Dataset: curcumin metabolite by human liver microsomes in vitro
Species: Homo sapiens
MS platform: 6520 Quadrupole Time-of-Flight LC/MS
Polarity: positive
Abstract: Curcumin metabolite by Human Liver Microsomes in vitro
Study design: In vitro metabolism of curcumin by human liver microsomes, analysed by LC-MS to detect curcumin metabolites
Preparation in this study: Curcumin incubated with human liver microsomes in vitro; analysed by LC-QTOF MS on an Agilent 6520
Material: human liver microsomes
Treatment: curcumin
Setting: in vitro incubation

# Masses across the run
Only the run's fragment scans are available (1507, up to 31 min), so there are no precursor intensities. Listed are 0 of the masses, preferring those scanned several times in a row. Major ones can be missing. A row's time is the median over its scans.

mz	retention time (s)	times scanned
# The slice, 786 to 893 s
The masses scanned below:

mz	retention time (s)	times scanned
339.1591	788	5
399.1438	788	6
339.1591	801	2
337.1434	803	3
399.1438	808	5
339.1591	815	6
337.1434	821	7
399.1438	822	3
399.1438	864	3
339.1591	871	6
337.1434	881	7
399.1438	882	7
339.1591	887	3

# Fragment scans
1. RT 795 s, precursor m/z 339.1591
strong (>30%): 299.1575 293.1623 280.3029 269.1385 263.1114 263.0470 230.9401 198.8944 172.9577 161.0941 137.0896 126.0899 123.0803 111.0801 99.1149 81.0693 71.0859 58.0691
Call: Tentative composition C21H23O4+. Some main peaks are unassigned, so the spectrum may be mixed.

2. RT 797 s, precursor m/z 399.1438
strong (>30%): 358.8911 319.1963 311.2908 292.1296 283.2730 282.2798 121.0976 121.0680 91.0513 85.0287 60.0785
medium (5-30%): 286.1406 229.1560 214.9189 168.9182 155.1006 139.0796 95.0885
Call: Tentative composition C22H23O7+. This scan alone may not settle the call. Some main peaks are unassigned, so the spectrum may be mixed.

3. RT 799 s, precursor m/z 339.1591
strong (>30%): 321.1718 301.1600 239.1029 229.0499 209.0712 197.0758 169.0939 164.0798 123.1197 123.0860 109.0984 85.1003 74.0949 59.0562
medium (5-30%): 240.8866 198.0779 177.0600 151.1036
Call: Tentative composition C21H23O4+. This scan alone may not settle the call. Some main peaks are unassigned, so the spectrum may be mixed.

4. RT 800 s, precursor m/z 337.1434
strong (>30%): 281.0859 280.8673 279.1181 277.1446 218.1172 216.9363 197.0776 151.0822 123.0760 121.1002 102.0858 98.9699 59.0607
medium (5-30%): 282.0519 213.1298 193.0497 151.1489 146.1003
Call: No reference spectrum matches. No confident formula. Small ions: 121.1002 C9H13+, 59.0607 C2H7N2+.

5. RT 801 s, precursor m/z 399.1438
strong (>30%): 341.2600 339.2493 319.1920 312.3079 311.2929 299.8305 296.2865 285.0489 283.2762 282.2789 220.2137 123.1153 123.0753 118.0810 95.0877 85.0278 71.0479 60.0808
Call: Tentative composition C22H23O7+. This scan alone may not settle the call. Some main peaks are unassigned, so the spectrum may be mixed.

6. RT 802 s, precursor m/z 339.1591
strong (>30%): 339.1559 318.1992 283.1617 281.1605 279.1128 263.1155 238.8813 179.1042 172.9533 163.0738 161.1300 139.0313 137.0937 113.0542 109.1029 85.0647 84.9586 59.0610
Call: Tentative composition C21H23O4+. This scan alone may not settle the call. Some main peaks are unassigned, so the spectrum may be mixed.

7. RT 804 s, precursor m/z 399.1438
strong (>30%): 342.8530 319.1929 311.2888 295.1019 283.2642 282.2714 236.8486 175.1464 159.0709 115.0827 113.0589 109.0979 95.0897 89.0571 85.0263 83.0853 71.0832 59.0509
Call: Tentative composition C22H23O7+. This scan alone may not settle the call. Some main peaks are unassigned, so the spectrum may be mixed.

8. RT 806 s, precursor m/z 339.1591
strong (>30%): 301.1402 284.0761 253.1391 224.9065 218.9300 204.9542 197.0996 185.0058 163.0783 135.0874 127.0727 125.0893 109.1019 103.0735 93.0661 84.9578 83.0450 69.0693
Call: Tentative composition C21H23O4+. This scan alone may not settle the call. Some main peaks are unassigned, so the spectrum may be mixed.

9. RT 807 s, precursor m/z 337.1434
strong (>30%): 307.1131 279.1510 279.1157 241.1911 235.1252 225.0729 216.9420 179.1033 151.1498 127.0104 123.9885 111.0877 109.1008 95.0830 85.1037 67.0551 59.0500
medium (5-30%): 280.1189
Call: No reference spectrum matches. No confident formula. Small ions: 109.1008 C8H13+.

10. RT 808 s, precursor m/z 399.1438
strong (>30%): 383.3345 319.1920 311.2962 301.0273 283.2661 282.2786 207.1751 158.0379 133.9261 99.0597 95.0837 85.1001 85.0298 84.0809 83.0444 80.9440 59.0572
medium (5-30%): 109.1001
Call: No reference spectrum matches. No confident formula. Small ions: 109.1001 C8H13+, 85.1001 C6H13+, 84.0809 C5H10N+.

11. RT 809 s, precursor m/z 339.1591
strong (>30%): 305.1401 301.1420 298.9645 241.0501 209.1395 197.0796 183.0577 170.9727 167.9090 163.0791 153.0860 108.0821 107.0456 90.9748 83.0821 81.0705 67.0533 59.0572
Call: Tentative composition C21H23O4+. Some main peaks are unassigned, so the spectrum may be mixed.

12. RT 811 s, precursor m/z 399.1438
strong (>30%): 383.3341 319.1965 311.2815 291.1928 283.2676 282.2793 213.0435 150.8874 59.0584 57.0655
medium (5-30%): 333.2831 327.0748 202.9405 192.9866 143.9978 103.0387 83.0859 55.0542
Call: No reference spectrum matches. No confident formula. Small ions: 103.0387 C4H7O3+, 83.0859 C6H11+, 55.0542 C4H7+.

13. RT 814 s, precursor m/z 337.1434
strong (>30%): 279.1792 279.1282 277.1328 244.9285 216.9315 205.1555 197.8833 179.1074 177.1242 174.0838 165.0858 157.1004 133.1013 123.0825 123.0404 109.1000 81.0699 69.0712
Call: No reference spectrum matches. No confident formula. Small ions: 157.1004 C12H13+, 133.1013 C10H13+, 81.0699 C6H9+.

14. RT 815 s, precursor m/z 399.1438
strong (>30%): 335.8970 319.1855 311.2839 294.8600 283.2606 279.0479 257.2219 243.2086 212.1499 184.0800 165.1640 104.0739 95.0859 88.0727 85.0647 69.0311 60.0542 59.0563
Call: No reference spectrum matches. No confident formula. Neutral losses: SO3 to 319.1855. Small ions: 165.1640 C12H21+, 95.0859 C7H11+.

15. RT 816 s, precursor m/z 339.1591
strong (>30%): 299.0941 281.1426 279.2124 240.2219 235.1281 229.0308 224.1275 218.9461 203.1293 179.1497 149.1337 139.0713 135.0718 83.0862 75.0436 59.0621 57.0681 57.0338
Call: Tentative composition C21H23O4+. Some main peaks are unassigned, so the spectrum may be mixed.

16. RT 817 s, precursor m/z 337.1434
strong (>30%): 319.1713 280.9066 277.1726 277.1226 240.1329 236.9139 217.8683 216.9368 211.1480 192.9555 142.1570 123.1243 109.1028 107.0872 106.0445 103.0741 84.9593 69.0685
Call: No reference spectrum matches. No confident formula. Neutral losses: C2H4O2 to 277.1226.

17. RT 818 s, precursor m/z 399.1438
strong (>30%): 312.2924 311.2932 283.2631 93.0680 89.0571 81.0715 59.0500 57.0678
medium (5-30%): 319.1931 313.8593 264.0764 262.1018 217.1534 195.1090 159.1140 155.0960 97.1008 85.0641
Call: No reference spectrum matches. No confident formula. Small ions: 97.1008 C7H13+, 59.0500 C3H7O+.

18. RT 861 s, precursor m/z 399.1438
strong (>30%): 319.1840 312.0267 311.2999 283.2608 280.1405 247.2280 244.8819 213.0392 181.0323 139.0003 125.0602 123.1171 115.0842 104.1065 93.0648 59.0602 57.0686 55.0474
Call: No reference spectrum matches. No confident formula. Small ions: 125.0602 C7H9O2+, 123.1171 C9H15+, 104.1065 C5H14NO+, 59.0602 C2H7N2+.

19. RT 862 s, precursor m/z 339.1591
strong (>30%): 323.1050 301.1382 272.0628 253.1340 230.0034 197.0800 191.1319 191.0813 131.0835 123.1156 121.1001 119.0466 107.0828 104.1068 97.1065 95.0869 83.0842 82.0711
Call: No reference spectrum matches. No confident formula. Small ions: 121.1001 C9H13+, 104.1068 C5H14NO+.

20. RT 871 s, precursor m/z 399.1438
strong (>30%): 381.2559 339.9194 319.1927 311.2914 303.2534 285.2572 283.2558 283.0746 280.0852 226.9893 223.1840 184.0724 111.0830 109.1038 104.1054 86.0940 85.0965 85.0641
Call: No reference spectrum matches. No confident formula.

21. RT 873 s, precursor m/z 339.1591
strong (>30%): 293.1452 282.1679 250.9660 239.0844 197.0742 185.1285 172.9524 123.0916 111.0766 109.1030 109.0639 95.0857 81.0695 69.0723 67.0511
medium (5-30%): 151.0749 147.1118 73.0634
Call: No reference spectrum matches. No confident formula. Small ions: 147.1118 C6H15N2O2+, 95.0857 C7H11+, 81.0695 C6H9+.

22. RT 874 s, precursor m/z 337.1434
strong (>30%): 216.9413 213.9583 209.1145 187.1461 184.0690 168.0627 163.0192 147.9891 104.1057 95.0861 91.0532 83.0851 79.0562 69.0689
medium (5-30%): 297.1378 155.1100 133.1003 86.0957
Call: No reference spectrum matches. No confident formula. Small ions: 133.1003 C10H13+, 104.1057 C5H14NO+, 95.0861 C7H11+, 91.0532 C7H7+, 86.0957 C5H12N+, 83.0851 C6H11+, 69.0689 C5H9+.

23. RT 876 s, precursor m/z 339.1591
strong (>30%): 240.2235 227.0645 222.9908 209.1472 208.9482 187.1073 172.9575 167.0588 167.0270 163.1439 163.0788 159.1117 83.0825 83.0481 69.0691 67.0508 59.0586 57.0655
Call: Tentative composition C21H23O4+. Some main peaks are unassigned, so the spectrum may be mixed.

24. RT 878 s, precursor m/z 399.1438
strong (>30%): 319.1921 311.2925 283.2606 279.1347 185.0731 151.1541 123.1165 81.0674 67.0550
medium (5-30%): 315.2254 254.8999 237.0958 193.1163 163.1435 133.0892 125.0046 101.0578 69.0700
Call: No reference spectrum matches. No confident formula. Small ions: 163.1435 C7H19N2O2+, 123.1165 C9H15+, 69.0700 C5H9+, 67.0550 C5H7+.

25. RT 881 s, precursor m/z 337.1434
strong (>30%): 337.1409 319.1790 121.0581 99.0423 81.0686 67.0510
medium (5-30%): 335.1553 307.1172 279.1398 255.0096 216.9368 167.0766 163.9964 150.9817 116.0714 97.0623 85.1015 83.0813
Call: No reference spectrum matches. No confident formula. Small ions: 85.1015 C6H13+.

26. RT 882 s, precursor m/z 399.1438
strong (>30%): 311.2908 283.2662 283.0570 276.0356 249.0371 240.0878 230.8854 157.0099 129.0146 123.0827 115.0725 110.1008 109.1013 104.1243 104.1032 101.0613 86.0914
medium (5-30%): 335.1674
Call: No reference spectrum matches. No confident formula. Small ions: 109.1013 C8H13+.

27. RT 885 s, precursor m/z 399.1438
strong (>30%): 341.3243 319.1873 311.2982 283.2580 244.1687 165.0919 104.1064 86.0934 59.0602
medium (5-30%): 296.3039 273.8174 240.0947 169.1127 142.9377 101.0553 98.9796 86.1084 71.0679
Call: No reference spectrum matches. No confident formula. Neutral losses: SO3 to 319.1873. Small ions: 104.1064 C5H14NO+, 59.0602 C2H7N2+.

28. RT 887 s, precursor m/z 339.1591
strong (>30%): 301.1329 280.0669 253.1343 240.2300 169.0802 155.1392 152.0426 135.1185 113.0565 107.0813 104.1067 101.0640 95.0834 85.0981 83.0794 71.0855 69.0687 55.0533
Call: Tentative composition C21H23O4+. Some main peaks are unassigned, so the spectrum may be mixed.

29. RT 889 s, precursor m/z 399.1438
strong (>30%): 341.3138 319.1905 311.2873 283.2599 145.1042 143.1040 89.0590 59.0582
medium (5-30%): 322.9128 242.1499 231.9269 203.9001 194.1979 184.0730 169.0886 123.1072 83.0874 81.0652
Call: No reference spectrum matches. No confident formula. Small ions: 89.0590 C4H9O2+.

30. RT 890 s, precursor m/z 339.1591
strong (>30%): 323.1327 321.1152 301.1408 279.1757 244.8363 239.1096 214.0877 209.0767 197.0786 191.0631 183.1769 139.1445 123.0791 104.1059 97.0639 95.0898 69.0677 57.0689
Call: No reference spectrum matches. No confident formula. Small ions: 104.1059 C5H14NO+, 57.0689 C4H9+.

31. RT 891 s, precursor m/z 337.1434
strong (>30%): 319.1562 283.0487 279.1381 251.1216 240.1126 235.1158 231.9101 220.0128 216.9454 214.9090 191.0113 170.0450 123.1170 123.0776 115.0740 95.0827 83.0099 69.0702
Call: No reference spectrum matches. No confident formula. Small ions: 123.1170 C9H15+, 69.0702 C5H9+.

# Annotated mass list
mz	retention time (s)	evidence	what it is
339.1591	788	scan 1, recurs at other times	tentatively C21H23O4+ (the spectrum may be mixed) (perhaps background, or a peak's tail)
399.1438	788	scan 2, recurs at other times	tentatively C22H23O7+ (the spectrum may be mixed) (perhaps background, or a peak's tail)
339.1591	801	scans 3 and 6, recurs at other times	tentatively C21H23O4+ (the spectrum may be mixed) (perhaps background, or a peak's tail)
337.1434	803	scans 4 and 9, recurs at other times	unassigned (perhaps background, or a peak's tail)
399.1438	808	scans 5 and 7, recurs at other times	tentatively C22H23O7+ (the spectrum may be mixed) (perhaps background, or a peak's tail)
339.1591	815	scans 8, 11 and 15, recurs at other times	tentatively C21H23O4+ (the spectrum may be mixed) (perhaps background, or a peak's tail)
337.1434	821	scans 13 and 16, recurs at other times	unassigned (perhaps background, or a peak's tail)
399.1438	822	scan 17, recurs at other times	unassigned (perhaps background, or a peak's tail)
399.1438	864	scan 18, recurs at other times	unassigned (perhaps background, or a peak's tail)
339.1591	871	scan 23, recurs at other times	tentatively C21H23O4+ (the spectrum may be mixed) (perhaps background, or a peak's tail)
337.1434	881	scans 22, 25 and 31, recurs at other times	unassigned (perhaps background, or a peak's tail)
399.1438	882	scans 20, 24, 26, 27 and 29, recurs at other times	unassigned (perhaps background, or a peak's tail)
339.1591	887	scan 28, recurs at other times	tentatively C21H23O4+ (the spectrum may be mixed) (perhaps background, or a peak's tail)